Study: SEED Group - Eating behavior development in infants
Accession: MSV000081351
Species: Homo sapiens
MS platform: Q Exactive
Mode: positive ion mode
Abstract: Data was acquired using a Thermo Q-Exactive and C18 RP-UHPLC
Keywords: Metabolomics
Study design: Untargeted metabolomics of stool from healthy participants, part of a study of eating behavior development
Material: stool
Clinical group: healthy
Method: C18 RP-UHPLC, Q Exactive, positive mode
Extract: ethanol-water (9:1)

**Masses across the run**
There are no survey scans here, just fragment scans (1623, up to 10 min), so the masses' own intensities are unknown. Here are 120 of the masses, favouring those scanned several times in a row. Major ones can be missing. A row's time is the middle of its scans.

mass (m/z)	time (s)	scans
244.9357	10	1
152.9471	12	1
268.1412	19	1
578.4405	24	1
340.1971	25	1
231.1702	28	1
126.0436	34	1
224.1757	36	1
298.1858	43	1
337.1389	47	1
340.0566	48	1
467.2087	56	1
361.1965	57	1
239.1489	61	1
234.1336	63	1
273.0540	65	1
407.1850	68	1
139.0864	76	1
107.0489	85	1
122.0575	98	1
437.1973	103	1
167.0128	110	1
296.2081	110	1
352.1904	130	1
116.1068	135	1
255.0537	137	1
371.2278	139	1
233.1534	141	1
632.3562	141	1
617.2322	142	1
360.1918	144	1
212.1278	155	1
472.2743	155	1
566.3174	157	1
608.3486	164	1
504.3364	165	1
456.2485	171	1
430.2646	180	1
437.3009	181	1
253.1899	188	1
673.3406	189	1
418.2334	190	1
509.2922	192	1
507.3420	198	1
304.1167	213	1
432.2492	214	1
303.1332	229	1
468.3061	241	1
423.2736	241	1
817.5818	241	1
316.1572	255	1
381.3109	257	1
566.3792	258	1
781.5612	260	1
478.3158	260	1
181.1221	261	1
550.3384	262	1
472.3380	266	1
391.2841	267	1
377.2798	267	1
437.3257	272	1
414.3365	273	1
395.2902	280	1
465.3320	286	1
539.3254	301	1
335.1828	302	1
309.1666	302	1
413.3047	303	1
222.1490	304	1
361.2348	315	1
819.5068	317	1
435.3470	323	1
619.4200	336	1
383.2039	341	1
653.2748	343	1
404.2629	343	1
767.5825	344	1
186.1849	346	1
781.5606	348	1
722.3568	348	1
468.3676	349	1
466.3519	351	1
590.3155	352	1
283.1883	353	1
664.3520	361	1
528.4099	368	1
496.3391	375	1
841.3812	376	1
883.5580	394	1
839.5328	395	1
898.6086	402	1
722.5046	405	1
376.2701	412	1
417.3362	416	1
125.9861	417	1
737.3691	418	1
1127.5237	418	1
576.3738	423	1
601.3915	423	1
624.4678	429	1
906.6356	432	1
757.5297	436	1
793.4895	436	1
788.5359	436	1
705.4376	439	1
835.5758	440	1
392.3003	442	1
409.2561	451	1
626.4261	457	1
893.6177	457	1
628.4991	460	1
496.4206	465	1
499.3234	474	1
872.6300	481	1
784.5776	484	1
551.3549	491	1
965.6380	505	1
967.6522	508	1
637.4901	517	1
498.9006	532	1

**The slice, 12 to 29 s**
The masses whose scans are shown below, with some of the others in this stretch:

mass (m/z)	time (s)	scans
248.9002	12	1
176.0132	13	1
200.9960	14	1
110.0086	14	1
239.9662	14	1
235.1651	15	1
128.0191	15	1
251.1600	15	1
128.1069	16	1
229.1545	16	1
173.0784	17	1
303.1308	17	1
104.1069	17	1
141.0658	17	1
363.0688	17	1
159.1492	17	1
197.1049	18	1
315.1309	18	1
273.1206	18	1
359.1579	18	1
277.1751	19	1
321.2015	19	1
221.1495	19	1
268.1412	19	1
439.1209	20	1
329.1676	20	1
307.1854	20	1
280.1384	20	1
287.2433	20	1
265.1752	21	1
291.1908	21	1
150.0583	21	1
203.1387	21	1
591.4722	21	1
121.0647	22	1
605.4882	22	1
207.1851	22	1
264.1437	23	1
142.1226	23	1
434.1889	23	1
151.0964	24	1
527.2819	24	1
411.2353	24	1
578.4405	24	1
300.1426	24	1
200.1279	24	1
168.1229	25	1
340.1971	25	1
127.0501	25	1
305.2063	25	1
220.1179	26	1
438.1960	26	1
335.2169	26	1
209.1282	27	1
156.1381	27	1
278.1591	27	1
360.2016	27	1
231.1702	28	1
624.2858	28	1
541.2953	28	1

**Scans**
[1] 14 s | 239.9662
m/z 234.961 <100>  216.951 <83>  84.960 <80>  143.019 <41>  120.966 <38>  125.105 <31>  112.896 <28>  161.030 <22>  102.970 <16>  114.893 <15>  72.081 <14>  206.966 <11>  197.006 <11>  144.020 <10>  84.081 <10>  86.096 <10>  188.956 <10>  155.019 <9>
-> Reads as inorganic or metal-containing ion. This scan alone may not settle the call. (p = 0.78)

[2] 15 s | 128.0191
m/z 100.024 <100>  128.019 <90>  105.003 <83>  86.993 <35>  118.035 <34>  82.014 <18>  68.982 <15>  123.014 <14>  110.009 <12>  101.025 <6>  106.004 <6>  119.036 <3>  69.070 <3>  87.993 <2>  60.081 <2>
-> Reads as magnesium adduct ion (MgC3H6NO3+). (p = 0.73)

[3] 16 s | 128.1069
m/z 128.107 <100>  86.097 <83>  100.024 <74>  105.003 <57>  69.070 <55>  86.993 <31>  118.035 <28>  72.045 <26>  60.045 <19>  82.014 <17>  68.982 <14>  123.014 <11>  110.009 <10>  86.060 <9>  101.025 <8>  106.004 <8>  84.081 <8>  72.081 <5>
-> Composition C7H14NO+; not identified further. This scan alone may not settle the call.

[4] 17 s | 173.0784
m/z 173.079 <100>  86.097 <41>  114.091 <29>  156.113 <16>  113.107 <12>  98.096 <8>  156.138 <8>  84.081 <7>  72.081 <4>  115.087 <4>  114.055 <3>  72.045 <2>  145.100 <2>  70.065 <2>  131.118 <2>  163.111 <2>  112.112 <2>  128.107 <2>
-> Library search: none. Formula: undetermined. By mass alone: 115.087 C5H11N2O+, 114.055 C5H8NO2+, 70.065 C4H8N+.

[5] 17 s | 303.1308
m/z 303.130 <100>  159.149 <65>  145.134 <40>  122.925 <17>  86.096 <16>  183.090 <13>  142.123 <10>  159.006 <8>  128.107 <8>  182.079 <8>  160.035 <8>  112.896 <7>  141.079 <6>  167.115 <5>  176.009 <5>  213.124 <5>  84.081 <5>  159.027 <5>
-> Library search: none. Formula: undetermined. By mass alone: 159.149 C8H19N2O+, 145.134 C7H17N2O+, 142.123 C8H16NO+, 128.107 C7H14NO+, 86.096 C5H12N+, 84.081 C5H10N+. Often a marker: 86.096 (leucine or isoleucine immonium); isomers are possible.

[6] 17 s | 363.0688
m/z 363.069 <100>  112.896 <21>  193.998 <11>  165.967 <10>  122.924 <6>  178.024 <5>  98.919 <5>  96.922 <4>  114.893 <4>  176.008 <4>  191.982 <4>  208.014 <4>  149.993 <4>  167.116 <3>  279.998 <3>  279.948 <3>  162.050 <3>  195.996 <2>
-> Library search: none. Formula: undetermined.

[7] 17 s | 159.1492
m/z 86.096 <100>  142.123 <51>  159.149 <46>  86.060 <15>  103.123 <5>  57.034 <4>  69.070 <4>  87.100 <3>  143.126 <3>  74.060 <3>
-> C3:0 Cadaverine, C8H18N2O, [M+H]+, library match (level 2). SMILES CCC(=O)NCCCCCN.
Assigned peaks: 159.149 = precursor; 142.123 = C8H16NO+ loss of NH3; 103.123 = C5H15N2+ (*NCCCCCN); 86.096 = C5H12N+ (*CCCCCN); 86.060 = C4H8NO+ (*CNC(=O)CC); 74.060 = C3H8NO+ loss of C5H11N; 69.070 = C5H9+ loss of C3H10N2O; 57.034 = C3H5O+

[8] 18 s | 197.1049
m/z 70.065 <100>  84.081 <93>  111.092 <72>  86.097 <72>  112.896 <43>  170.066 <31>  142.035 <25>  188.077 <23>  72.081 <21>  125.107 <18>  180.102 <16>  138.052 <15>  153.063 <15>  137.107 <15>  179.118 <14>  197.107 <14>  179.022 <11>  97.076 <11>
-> Comes out with scan 7, and the two masses fit one molecule, C8H18N2O, as [M+H]+ there and [M+K]+ here. That would make the ion C8H18KN2O+.
Assigned peaks: 197.107 = precursor; 125.107 = C7H13N2+; 111.092 = C6H11N2+; 97.076 = C5H9N2+; 86.097 = C5H12N+; 84.081 = C5H10N+; 72.081 = C4H10N+; 70.065 = C4H8N+

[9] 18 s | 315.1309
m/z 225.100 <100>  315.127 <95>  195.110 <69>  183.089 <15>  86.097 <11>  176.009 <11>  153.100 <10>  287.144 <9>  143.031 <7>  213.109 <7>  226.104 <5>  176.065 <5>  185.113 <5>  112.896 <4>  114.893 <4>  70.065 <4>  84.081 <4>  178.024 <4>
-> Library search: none. Formula: undetermined. Precursor loses C5H8O4 to 183.089. By mass alone: 86.097 C5H12N+.

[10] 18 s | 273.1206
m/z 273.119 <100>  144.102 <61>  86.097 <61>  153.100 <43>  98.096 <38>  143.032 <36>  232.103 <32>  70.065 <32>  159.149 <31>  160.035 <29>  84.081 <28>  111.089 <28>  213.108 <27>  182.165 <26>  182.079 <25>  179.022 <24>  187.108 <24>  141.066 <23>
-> Composition C10H22KN2O4+; not identified further. Another ion of the same compound would help confirm this.

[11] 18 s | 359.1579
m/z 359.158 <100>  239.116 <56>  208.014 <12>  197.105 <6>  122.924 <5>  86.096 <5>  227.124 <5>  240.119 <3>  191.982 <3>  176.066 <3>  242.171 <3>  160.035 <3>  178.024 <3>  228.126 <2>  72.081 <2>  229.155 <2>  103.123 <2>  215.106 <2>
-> Likely formula C14H28N2O6 ([M+K]+, ion C14H28KN2O6+). Another ion of the same compound would help confirm this. (p = 0.86).
Assigned peaks: 359.158 = precursor; 239.116 = C10H20KN2O2+; 227.124 = C7H19N2O6+; 197.105 = C8H18KN2O+; 86.096 = C5H12N+

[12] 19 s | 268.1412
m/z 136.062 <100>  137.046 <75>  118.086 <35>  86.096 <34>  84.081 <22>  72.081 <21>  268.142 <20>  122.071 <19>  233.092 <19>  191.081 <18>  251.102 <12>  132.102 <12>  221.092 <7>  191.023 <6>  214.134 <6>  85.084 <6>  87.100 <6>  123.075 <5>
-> Best ion formula, uncertain: C11H18N5O3+. This scan alone may not settle the call. (p = 0.71).
Assigned peaks: 268.142 = precursor; 191.081 = C10H11N2O2+ loss of CH7N3O; 137.046 = C5H5N4O+; 136.062 = C5H6N5+; 132.102 = C6H14NO2+; 122.071 = C6H8N3+; 118.086 = C5H12NO2+; 86.096 = C5H12N+; 84.081 = C5H10N+; 72.081 = C4H10N+

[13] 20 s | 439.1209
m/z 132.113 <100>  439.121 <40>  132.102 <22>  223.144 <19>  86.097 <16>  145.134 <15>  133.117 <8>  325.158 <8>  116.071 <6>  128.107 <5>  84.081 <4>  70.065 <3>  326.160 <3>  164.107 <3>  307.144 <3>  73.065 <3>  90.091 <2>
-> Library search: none. Candidate ion formulas, none certain: C16H19N6O9+, score 0.08. By mass alone: 145.134 C7H17N2O+, 132.113 C5H14N3O+, 132.102 C6H14NO2+, 116.071 C5H10NO2+, 86.097 C5H12N+. Often a marker: 86.097 (leucine or isoleucine immonium); isomers are possible.

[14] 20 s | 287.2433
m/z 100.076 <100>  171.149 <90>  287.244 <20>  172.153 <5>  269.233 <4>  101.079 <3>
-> Likely N1,N12-Diacetylspermine, CC(=O)NCCCNCCCCNCCCNC(C)=O (C14H30N4O2, [M+H]+). (p = 0.73).
Ranked candidates for C14H30N4O2 [M+H]+: N1,N12-Diacetylspermine, CC(=O)NCCCNCCCCNCCCNC(C)=O, p=0.73; other, p=0.27
Assigned peaks: 287.244 = precursor; 269.233 = C14H29N4O+ loss of H2O; 171.149 = C9H19N2O+ (*CCCCNCCCNC(C)=O); 100.076 = C5H10NO+ (*CCCNC(C)=O)

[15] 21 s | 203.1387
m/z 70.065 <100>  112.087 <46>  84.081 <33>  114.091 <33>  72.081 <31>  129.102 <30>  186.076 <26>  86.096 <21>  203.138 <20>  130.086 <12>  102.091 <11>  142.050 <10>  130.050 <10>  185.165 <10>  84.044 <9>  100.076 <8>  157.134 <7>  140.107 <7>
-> Likely formula C9H18N2O3 ([M+H]+, ion C9H19N2O3+). (p = 0.72).
Assigned peaks: 203.138 = precursor; 157.134 = C8H17N2O+ loss of CH2O2; 140.107 = C8H14NO+ loss of CH5NO2; 130.086 = C6H12NO2+ loss of C3H7NO; 130.050 = C5H8NO3+ loss of C4H11N; 129.102 = C6H13N2O+ loss of C3H6O2; 114.091 = C6H12NO+ loss of C3H7NO2; 102.091 = C5H12NO+; 100.076 = C5H10NO+; 86.096 = C5H12N+; 84.081 = C5H10N+; 84.044 = C4H6NO+; 72.081 = C4H10N+; 70.065 = C4H8N+

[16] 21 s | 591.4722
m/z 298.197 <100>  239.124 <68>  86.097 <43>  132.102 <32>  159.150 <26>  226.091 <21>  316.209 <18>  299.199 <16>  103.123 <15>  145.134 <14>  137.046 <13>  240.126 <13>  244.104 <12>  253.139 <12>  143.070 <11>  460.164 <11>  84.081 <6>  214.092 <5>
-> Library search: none. Formula: undetermined. By mass alone: 159.150 C8H19N2O+, 145.134 C7H17N2O+, 143.070 C7H11O3+, 137.046 C5H5N4O+, 132.102 C6H14NO2+, 103.123 C5H15N2+, 86.097 C5H12N+, 84.081 C5H10N+. Often a marker: 86.097 (leucine or isoleucine immonium); isomers are possible.

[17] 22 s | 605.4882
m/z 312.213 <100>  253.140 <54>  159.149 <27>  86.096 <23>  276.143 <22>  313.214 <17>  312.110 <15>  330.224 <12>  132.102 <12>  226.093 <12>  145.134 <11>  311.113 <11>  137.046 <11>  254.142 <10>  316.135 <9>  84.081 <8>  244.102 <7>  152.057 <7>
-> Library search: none. Formula: undetermined. By mass alone: 159.149 C8H19N2O+, 145.134 C7H17N2O+, 137.046 C5H5N4O+, 132.102 C6H14NO2+, 86.096 C5H12N+, 84.081 C5H10N+. Often a marker: 86.096 (leucine or isoleucine immonium); isomers are possible.

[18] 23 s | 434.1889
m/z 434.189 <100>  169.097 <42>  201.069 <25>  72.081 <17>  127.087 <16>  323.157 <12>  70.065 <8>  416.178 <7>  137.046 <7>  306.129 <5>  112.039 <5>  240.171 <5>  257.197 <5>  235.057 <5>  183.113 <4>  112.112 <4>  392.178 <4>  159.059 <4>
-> Likely formula C17H31N5O4S2 ([M+H]+, ion C17H32N5O4S2+). (p = 0.87).
Assigned peaks: 434.189 = precursor; 416.178 = C17H30N5O3S2+ loss of H2O; 392.178 = C15H30N5O3S2+ loss of C2H2O; 323.157 = C12H27N4O2S2+; 306.129 = C12H24N3O2S2+; 257.197 = C12H25N4O2+; 240.171 = C12H22N3O2+; 183.113 = C9H15N2O2+; 169.097 = C8H13N2O2+; 159.059 = C6H11N2OS+; 127.087 = C6H11N2O+; 112.112 = C7H14N+; 112.039 = C5H6NO2+; 72.081 = C4H10N+; 70.065 = C4H8N+

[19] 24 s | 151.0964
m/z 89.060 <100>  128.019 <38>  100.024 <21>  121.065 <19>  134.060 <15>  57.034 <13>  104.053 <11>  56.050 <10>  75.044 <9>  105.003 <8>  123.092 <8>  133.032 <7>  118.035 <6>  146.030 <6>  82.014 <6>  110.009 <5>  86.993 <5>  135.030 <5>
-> Likely Triethylene glycol, OCCOCCOCCO (C6H14O4, [M+H]+).

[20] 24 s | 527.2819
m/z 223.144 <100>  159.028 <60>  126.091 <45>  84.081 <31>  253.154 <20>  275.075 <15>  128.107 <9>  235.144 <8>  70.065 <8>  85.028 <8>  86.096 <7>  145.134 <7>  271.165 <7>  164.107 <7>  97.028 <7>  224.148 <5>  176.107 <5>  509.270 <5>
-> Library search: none. Candidate ion formulas, none certain: C23H39N6O8+, score 0.38. By mass alone: 164.107 C10H14NO+, 145.134 C7H17N2O+, 128.107 C7H14NO+, 126.091 C7H12NO+, 97.028 C5H5O2+, 86.096 C5H12N+, 85.028 C4H5O2+, 84.081 C5H10N+, 70.065 C4H8N+. Often a marker: 84.081 (lysine or pipecolate immonium); isomers are possible.

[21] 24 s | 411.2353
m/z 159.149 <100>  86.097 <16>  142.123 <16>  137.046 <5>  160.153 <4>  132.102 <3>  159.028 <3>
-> Likely formula C17H34N2O9 ([M+H]+, ion C17H35N2O9+). This scan alone may not settle the call. (p = 0.70).
Assigned peaks: 159.149 = C8H19N2O+; 142.123 = C8H16NO+; 86.097 = C5H12N+

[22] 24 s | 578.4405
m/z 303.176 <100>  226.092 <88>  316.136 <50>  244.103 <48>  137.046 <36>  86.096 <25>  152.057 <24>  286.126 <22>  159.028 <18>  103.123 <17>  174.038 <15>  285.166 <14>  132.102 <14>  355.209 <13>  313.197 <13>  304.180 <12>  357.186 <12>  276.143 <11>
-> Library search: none. Formula: undetermined. By mass alone: 137.046 C5H5N4O+, 132.102 C6H14NO2+, 103.123 C5H15N2+, 86.096 C5H12N+. Often a marker: 86.096 (leucine or isoleucine immonium); isomers are possible.

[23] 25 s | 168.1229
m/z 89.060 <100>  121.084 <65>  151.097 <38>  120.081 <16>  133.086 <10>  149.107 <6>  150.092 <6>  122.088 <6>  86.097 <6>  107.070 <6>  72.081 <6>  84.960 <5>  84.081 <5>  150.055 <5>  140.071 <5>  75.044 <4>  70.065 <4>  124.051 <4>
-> Elutes with scan 19, and together they fit one molecule, C6H14O4, as [M+H]+ there and [M+NH4]+ here. Likely Triethylene glycol, OCCOCCOCCO (C6H14O4, [M+NH4]+). (p = 0.79).
Ranked candidates for C6H14O4 [M+NH4]+: Triethylene glycol, OCCOCCOCCO, p=0.79; other, p=0.21
Assigned peaks: 151.097 = C6H15O4+ loss of NH3; 133.086 = C6H13O3+ loss of H2O + NH3; 107.070 = C4H11O3+ (*OCCOCCO); 89.060 = C4H9O2+ (*CCOCCO); 75.044 = C3H7O2+

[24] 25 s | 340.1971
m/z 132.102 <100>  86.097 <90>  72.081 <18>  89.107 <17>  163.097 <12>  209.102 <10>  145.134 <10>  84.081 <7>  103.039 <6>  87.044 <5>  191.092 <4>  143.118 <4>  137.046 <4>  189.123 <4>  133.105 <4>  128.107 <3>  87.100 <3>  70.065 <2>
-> Best ion formula, uncertain: C14H30NO8+. (p = 0.66).
Assigned peaks: 209.102 = C8H17O6+; 191.092 = C8H15O5+; 163.097 = C7H15O4+; 132.102 = C6H14NO2+; 103.039 = C4H7O3+; 87.044 = C4H7O2+; 86.097 = C5H12N+; 84.081 = C5H10N+; 72.081 = C4H10N+

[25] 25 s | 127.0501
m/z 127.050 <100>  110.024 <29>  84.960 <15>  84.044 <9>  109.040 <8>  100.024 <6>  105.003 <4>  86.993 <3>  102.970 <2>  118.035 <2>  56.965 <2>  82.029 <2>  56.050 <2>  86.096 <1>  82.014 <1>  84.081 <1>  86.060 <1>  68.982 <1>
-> Likely Thymine, Cc1cnc(O)nc1O (C5H6N2O2, [M+H]+). (p = 0.88).
Ranked candidates for C5H6N2O2 [M+H]+: Thymine, Cc1cnc(O)nc1O, p=0.88; other, p=0.12
Assigned peaks: 127.050 = precursor; 110.024 = C5H4NO2+ loss of NH3; 109.040 = C5H5N2O+ loss of H2O; 84.044 = C4H6NO+ loss of HNCO; 82.029 = C4H4NO+ loss of CH3NO; 56.050 = C3H6N+ loss of C2HNO2

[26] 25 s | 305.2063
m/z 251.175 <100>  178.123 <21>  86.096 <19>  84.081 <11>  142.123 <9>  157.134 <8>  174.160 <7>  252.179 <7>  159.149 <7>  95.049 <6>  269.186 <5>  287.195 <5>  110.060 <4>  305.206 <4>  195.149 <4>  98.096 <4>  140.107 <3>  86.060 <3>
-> Best ion formula, uncertain: C14H29N2O5+. (p = 0.68).
Assigned peaks: 305.206 = precursor; 269.186 = C14H25N2O3+ loss of 2 H2O; 251.175 = C14H23N2O2+ loss of 3 H2O; 178.123 = C11H16NO+; 159.149 = C8H19N2O+; 157.134 = C8H17N2O+; 142.123 = C8H16NO+; 110.060 = C6H8NO+; 95.049 = C6H7O+; 86.096 = C5H12N+; 84.081 = C5H10N+

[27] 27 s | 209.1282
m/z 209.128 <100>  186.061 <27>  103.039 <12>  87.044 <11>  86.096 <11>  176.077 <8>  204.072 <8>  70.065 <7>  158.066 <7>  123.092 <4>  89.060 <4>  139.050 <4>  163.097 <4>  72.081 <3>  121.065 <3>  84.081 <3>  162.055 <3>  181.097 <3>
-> Best ion formula, uncertain: C11H17N2O2+.

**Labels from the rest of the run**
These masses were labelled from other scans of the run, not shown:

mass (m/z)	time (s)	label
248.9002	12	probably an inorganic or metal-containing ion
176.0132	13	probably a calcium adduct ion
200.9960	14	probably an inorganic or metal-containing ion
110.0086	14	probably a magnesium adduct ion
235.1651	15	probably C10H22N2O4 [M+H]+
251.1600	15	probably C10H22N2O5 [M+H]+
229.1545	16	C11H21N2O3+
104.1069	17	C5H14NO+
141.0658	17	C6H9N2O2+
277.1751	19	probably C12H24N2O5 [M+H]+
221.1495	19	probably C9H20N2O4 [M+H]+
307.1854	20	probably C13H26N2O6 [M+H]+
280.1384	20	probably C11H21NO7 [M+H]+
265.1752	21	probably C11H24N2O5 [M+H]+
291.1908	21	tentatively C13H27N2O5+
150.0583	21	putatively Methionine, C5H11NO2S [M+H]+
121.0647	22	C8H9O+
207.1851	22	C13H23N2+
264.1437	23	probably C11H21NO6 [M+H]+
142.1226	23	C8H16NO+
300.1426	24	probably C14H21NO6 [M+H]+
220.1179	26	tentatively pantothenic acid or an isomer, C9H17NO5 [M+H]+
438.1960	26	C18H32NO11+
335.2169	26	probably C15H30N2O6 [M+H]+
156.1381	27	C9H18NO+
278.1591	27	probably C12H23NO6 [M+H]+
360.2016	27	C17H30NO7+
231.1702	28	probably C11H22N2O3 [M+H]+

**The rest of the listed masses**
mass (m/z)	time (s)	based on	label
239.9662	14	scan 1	probably an inorganic or metal-containing ion
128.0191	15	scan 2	probably a magnesium adduct ion
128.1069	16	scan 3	probably C7H14NO+
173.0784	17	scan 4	unlabelled
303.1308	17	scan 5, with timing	probably [M+K]+ of the molecule that gives 265.1752 (C11H24N2O5)
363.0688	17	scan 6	unlabelled
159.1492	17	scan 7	putatively C3:0 Cadaverine, C8H18N2O [M+H]+
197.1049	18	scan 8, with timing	probably [M+K]+ of the molecule that gives 159.1492 (putatively C3:0 Cadaverine)
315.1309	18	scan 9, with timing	probably [M+K]+ of the molecule that gives 277.1751 (C12H24N2O5)
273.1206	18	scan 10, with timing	probably [M+K]+ of the molecule that gives 235.1651 (C10H22N2O4)
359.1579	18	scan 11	probably C14H28N2O6 [M+K]+
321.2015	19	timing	probably [M+H]+ of the molecule that gives 359.1579 (C14H28N2O6)
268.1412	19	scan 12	tentatively C11H18N5O3+
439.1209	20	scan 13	unlabelled
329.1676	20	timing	probably [M+Na]+ of the molecule that gives 307.1854 (C13H26N2O6)
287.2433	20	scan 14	likely N1,N12-Diacetylspermine, C14H30N4O2 [M+H]+
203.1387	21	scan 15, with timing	probably [M+H-H2O]+ of the molecule that gives 221.1495 (C9H20N2O4)
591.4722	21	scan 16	unlabelled
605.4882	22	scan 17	unlabelled
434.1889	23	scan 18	probably C17H31N5O4S2 [M+H]+
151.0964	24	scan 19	likely Triethylene glycol, C6H14O4 [M+H]+, usually a lab contaminant
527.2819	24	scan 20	unlabelled
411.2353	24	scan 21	probably C17H34N2O9 [M+H]+
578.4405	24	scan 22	unlabelled
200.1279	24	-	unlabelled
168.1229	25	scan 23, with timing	probably [M+NH4]+ of the molecule that gives 151.0964 (likely Triethylene glycol), usually a lab contaminant
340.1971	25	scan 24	tentatively C14H30NO8+
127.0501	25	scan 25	likely Thymine, C5H6N2O2 [M+H]+
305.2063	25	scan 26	tentatively C14H29N2O5+
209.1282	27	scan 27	tentatively C11H17N2O2+
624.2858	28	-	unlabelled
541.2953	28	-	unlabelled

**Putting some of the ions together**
- At 15 s, 2 masses probably come from one molecule, C10H22N2O4: 235.1651 [M+H]+ and 273.1206 [M+K]+.
- At 17 s, 2 masses probably come from one molecule, putatively C3:0 Cadaverine (C8H18N2O): 159.1492 [M+H]+ and 197.1049 [M+K]+.
- At 18 s, 2 masses probably come from one molecule, C14H28N2O6: 359.1579 [M+K]+ and 321.2015 [M+H]+.
- At 19 s, 2 masses probably come from one molecule, C12H24N2O5: 277.1751 [M+H]+ and 315.1309 [M+K]+.
- At 19 s, 2 masses probably come from one molecule, C9H20N2O4: 221.1495 [M+H]+ and 203.1387 [M+H-H2O]+.
- At 20 s, 2 masses probably come from one molecule, C13H26N2O6: 307.1854 [M+H]+ and 329.1676 [M+Na]+.
- At 21 s, 2 masses probably come from one molecule, C11H24N2O5: 265.1752 [M+H]+ and 303.1308 [M+K]+.
- At 24 s, 2 masses probably come from one molecule, likely Triethylene glycol (C6H14O4), usually a lab contaminant: 151.0964 [M+H]+ and 168.1229 [M+NH4]+.